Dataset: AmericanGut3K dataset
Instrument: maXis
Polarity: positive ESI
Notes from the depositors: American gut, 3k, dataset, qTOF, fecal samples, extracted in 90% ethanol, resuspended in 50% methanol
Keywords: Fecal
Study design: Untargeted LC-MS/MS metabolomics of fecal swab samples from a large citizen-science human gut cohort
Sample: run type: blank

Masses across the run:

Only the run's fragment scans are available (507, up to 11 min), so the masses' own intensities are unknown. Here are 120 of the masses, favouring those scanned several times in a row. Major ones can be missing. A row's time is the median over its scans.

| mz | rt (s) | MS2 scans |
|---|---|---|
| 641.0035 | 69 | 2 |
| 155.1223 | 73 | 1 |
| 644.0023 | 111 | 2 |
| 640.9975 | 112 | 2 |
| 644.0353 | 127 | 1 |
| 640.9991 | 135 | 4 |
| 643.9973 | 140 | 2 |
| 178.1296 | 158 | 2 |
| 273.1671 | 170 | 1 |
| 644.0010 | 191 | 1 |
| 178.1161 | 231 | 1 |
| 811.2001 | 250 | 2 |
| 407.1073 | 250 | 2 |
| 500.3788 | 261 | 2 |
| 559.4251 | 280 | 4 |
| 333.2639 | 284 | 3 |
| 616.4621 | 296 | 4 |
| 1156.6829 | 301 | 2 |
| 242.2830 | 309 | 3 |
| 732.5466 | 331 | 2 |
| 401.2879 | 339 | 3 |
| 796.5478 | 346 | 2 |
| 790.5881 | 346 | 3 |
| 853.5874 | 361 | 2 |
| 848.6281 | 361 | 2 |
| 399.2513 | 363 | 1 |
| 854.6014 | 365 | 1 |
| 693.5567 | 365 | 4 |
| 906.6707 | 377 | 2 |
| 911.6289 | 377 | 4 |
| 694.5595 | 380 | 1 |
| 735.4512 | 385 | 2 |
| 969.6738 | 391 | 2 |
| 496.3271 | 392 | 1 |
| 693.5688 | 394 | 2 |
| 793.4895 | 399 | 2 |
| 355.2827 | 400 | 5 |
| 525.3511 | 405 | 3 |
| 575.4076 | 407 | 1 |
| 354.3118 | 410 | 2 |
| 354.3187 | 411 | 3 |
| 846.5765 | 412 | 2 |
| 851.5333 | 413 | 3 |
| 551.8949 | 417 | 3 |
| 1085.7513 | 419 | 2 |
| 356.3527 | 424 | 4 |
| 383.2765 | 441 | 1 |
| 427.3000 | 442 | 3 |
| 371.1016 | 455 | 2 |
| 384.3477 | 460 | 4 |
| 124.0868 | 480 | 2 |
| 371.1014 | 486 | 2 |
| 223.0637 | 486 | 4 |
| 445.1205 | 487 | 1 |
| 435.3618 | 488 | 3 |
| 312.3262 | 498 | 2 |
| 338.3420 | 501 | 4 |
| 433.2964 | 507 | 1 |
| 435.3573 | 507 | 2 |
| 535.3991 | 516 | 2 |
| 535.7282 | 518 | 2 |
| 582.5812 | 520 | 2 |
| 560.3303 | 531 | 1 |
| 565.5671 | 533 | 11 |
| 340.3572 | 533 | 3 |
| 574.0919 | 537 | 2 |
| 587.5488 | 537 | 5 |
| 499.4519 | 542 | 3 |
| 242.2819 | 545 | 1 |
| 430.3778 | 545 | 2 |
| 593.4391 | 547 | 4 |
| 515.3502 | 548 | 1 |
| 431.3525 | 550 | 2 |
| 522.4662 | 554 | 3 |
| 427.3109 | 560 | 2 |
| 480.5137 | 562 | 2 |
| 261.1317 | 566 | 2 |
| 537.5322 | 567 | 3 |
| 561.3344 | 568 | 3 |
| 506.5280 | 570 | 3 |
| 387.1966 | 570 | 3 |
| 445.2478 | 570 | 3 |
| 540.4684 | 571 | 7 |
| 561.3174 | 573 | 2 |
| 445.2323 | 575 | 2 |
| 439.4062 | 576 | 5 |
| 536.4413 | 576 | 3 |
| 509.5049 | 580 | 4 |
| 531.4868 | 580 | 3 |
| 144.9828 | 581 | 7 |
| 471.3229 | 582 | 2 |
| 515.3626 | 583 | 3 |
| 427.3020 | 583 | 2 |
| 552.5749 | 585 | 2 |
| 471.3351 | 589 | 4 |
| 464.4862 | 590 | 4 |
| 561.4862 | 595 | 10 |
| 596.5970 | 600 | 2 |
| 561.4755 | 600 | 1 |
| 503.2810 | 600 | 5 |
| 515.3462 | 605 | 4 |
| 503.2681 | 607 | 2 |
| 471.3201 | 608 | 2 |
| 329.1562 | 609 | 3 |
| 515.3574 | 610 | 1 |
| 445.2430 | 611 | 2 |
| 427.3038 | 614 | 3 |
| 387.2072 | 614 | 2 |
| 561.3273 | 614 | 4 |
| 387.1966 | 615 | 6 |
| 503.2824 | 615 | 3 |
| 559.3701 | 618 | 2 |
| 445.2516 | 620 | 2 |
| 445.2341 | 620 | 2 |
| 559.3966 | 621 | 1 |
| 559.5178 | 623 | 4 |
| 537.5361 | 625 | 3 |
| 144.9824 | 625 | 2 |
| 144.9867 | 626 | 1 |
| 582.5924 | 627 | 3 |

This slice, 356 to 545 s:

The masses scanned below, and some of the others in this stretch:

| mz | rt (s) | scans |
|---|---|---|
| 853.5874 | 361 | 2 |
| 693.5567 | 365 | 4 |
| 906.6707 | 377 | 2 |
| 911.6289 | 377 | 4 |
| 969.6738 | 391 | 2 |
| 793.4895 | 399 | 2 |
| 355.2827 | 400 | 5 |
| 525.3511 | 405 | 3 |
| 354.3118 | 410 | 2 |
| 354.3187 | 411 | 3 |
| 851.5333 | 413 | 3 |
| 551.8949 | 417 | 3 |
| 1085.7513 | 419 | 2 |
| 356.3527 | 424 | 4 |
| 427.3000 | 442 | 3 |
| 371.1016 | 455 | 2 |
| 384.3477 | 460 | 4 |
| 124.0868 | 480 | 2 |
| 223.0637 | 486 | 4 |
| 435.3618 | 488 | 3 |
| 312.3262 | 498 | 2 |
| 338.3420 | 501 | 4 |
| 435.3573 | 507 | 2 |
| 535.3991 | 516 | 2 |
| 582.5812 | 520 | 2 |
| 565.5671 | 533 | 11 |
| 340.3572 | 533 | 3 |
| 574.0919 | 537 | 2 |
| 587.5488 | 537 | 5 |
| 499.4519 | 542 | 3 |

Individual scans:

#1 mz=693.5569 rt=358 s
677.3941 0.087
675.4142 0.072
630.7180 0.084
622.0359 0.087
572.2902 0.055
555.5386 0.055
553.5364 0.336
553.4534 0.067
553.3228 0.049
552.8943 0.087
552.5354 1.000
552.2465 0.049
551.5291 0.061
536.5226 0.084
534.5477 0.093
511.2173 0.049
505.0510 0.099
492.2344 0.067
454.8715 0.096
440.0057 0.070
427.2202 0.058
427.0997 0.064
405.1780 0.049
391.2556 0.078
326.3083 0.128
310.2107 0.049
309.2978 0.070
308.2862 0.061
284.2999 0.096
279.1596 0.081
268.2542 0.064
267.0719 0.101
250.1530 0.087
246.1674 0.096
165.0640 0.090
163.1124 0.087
Likely the lipid PE-Cer 35:0;O3 (C37H77N2O7P, [M+H]+). This scan alone may not settle the call.
Peak assignments: m/z 163.1124 C11H15O+ | m/z 267.0719 C8H16N2O6P+ | m/z 279.1596 C16H23O4+ | m/z 552.5354 C35H70NO3+ loss of C2H8NO4P

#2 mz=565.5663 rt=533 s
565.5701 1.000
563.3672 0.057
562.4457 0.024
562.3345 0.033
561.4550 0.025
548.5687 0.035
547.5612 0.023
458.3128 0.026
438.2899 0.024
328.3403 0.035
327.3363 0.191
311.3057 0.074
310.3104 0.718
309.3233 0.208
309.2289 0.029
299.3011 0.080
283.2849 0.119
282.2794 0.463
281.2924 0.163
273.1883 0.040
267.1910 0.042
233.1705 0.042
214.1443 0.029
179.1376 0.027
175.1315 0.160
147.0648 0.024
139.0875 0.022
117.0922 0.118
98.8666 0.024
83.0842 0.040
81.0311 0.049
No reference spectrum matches. Formula candidates: C36H73N2O2+ 0.26.

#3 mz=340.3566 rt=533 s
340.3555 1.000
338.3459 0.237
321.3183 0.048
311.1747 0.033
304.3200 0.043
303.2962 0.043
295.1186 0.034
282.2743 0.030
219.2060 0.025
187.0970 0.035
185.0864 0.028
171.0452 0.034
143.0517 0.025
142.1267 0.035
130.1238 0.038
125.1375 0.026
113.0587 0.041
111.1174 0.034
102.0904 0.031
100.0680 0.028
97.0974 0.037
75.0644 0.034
Tentative composition C22H46NO+. This scan alone may not settle the call.

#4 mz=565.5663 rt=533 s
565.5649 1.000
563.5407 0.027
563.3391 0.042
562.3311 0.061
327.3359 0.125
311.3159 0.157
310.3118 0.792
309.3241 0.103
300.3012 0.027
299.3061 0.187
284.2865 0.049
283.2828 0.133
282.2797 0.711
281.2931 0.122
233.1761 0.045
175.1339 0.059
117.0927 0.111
Likely N-[2-(hexadecanoylamino)ethyl]octadecanamide, CCCCCCCCCCCCCCCCCC(=O)NCCNC(=O)CCCCCCCCCCCCCCC or a close isomer (C36H72N2O2, [M+H]+).
Peak assignments: m/z 281.2931 C18H37N2+ | m/z 282.2797 C18H36NO+ | m/z 299.3061 C18H39N2O+ | m/z 309.3241 C20H41N2+ | m/z 310.3118 C20H40NO+ | m/z 327.3359 C20H43N2O+ | m/z 565.5649 precursor

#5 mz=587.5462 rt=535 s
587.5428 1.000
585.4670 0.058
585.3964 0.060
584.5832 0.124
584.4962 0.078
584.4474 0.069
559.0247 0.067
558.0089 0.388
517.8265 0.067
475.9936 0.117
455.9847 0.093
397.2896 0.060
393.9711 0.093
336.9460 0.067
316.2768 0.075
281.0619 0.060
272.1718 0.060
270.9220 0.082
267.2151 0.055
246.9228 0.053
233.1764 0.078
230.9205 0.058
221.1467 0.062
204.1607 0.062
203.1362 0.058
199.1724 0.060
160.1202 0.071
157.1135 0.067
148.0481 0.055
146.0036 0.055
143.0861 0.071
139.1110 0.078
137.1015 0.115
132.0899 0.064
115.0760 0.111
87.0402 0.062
Appears at about the same time as scan 4, and the two masses fit one molecule, C36H72N2O2, as [M+H]+ there and [M+Na]+ here. From this scan alone: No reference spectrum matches. Formula: undetermined. Low-mass fragments fit 143.0861 C11H11+, 115.0760 C6H11O2+.

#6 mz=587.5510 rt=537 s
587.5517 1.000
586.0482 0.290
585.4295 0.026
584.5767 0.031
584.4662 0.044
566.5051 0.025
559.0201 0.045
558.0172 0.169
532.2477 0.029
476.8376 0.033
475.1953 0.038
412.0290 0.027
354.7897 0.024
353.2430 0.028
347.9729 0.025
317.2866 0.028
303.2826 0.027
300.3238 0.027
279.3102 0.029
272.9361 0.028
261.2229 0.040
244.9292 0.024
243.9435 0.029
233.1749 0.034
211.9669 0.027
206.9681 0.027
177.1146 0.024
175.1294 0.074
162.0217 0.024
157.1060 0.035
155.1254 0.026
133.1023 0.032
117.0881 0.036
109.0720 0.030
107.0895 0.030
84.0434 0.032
Comes out with scan 4, and the two masses fit one molecule, C36H72N2O2, as [M+H]+ there and [M+Na]+ here. That would make the ion C36H72N2NaO2+.

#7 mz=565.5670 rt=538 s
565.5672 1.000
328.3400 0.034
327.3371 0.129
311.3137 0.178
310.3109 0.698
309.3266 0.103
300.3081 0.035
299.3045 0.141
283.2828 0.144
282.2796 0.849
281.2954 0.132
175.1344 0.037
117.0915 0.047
Likely N-[2-(hexadecanoylamino)ethyl]octadecanamide, CCCCCCCCCCCCCCCCCC(=O)NCCNC(=O)CCCCCCCCCCCCCCC or a close isomer (C36H72N2O2, [M+H]+).
Peak assignments: m/z 117.0915 C6H13O2+ | m/z 281.2954 C18H37N2+ | m/z 282.2796 C18H36NO+ | m/z 299.3045 C18H39N2O+ | m/z 309.3266 C20H41N2+ | m/z 310.3109 C20H40NO+ | m/z 327.3371 C20H43N2O+ | m/z 565.5672 precursor

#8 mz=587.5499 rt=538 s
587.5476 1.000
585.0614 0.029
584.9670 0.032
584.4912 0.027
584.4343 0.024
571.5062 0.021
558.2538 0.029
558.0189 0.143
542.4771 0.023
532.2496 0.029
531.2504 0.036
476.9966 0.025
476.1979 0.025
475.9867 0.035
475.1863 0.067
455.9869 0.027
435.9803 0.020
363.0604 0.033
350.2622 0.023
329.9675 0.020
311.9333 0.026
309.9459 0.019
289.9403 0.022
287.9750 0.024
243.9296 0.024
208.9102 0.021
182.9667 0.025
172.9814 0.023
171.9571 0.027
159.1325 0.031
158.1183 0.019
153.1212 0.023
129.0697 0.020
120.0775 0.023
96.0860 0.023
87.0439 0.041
Appears at about the same time as scan 4, and together they fit one molecule, C36H72N2O2, as [M+H]+ there and [M+Na]+ here. That would make the ion C36H72N2NaO2+.

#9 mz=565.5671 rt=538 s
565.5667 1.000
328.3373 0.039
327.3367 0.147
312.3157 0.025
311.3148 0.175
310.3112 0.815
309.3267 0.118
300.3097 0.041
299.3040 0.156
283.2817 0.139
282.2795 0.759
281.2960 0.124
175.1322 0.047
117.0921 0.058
Likely N-[2-(hexadecanoylamino)ethyl]octadecanamide, CCCCCCCCCCCCCCCCCC(=O)NCCNC(=O)CCCCCCCCCCCCCCC or a close isomer (C36H72N2O2, [M+H]+).
Peak assignments: m/z 281.2960 C18H37N2+ | m/z 282.2795 C18H36NO+ | m/z 299.3040 C18H39N2O+ | m/z 309.3267 C20H41N2+ | m/z 310.3112 C20H40NO+ | m/z 327.3367 C20H43N2O+ | m/z 565.5667 precursor

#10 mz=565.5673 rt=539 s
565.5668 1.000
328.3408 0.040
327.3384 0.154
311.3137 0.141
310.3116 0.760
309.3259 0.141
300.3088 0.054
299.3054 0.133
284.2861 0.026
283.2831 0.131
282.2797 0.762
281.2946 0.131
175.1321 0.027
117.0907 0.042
Likely N-[2-(hexadecanoylamino)ethyl]octadecanamide, CCCCCCCCCCCCCCCCCC(=O)NCCNC(=O)CCCCCCCCCCCCCCC or a close isomer (C36H72N2O2, [M+H]+).
Peak assignments: m/z 117.0907 C6H13O2+ | m/z 281.2946 C18H37N2+ | m/z 282.2797 C18H36NO+ | m/z 299.3054 C18H39N2O+ | m/z 309.3259 C20H41N2+ | m/z 310.3116 C20H40NO+ | m/z 327.3384 C20H43N2O+ | m/z 565.5668 precursor

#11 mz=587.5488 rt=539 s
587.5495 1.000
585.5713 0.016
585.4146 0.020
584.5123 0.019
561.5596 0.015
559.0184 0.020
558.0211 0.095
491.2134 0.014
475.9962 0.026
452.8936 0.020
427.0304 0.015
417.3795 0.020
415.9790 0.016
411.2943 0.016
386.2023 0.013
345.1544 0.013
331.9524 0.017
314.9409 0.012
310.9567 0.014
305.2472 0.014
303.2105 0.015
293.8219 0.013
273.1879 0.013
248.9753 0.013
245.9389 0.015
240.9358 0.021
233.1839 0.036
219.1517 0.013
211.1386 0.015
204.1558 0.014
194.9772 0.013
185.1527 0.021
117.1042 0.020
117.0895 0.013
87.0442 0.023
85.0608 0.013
Elutes with scan 4, and together they fit one molecule, C36H72N2O2, as [M+H]+ there and [M+Na]+ here. That would make the ion C36H72N2NaO2+.

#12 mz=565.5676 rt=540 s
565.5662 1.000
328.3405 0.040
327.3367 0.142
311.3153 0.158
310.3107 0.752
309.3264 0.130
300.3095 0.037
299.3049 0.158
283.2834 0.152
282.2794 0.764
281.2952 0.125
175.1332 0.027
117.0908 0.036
Likely N-[2-(hexadecanoylamino)ethyl]octadecanamide, CCCCCCCCCCCCCCCCCC(=O)NCCNC(=O)CCCCCCCCCCCCCCC or a close isomer (C36H72N2O2, [M+H]+). Class: Fatty Acyls.
Peak assignments: m/z 117.0908 C6H13O2+ | m/z 281.2952 C18H37N2+ | m/z 282.2794 C18H36NO+ | m/z 299.3049 C18H39N2O+ | m/z 309.3264 C20H41N2+ | m/z 310.3107 C20H40NO+ | m/z 327.3367 C20H43N2O+ | m/z 565.5662 precursor

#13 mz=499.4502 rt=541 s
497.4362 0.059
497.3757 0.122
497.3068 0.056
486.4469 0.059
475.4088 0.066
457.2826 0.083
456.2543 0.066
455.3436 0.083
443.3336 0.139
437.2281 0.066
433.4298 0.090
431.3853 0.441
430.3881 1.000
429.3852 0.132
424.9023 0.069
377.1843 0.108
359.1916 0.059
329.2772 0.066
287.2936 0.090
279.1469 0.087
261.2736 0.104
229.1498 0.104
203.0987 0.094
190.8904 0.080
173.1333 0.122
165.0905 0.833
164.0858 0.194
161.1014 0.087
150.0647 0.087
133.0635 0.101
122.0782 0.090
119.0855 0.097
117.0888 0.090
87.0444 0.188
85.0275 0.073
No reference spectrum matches. Formula: undetermined. Precursor loses C5H8 to 431.3853. Low-mass fragments fit 119.0855 C9H11+, 87.0444 C4H7O2+, 85.0275 C4H5O2+.

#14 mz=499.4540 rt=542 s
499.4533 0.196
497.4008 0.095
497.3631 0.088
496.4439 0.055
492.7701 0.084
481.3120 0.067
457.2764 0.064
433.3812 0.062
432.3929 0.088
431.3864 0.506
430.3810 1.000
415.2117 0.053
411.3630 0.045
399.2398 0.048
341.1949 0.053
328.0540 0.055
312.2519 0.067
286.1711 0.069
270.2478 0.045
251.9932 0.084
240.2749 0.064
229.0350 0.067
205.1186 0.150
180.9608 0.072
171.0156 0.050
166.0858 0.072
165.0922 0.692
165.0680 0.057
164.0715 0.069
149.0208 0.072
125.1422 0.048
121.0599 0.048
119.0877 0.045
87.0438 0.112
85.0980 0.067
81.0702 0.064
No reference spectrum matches. Formula: undetermined. Low-mass fragments fit 87.0438 C4H7O2+, 81.0702 C6H9+.

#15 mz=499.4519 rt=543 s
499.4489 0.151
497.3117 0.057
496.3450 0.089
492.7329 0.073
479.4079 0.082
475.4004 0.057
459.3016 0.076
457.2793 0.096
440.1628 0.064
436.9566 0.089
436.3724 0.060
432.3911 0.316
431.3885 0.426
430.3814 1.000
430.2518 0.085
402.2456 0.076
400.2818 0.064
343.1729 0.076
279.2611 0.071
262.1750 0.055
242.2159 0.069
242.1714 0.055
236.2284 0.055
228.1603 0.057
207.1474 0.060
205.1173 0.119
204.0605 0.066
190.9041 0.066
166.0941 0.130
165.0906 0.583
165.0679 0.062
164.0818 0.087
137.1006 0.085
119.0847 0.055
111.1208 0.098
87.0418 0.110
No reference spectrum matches. Formula candidates: C34H59O2+ 0.28. Precursor loses C5H8 to 431.3885. Low-mass fragments fit 119.0847 C9H11+.

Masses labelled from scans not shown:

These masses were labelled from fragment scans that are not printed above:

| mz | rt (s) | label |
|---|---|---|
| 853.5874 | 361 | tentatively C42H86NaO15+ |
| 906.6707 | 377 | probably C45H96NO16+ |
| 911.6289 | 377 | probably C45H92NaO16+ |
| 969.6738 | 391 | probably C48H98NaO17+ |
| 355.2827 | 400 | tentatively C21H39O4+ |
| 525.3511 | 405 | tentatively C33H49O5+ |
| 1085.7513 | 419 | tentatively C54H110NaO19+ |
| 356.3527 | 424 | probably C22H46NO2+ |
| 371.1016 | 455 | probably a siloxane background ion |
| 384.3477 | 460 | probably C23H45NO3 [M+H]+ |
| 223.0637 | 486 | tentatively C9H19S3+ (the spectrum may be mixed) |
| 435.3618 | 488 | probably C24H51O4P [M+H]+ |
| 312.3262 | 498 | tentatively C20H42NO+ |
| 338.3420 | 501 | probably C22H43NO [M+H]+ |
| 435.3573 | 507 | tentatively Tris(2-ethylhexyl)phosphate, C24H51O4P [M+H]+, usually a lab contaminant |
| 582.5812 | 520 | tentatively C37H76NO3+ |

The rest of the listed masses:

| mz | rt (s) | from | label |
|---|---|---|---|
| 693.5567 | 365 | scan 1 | likely PE-Cer 35:0;O3, C37H77N2O7P [M+H]+ |
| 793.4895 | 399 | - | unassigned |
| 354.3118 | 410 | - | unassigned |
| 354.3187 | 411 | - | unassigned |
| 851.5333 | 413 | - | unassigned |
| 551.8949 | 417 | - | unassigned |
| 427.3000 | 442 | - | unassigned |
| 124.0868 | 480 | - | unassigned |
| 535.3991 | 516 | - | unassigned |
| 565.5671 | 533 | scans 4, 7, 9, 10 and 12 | likely N-[2-(hexadecanoylamino)ethyl]octadecanamide or an isomer, C36H72N2O2 [M+H]+, usually a lab contaminant |
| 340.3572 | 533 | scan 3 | tentatively C22H46NO+ |
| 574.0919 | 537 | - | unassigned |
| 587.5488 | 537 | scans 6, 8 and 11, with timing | probably [M+Na]+ of the molecule that gives 565.5671 (likely N-[2-(hexadecanoylamino)ethyl]octadecanamide or an isomer), usually a lab contaminant |
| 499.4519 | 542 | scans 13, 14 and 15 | unassigned |

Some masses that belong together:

- At 533 s, 2 masses probably come from one molecule, likely N-[2-(hexadecanoylamino)ethyl]octadecanamide or an isomer (C36H72N2O2), usually a lab contaminant: 565.5671 [M+H]+ and 587.5488 [M+Na]+.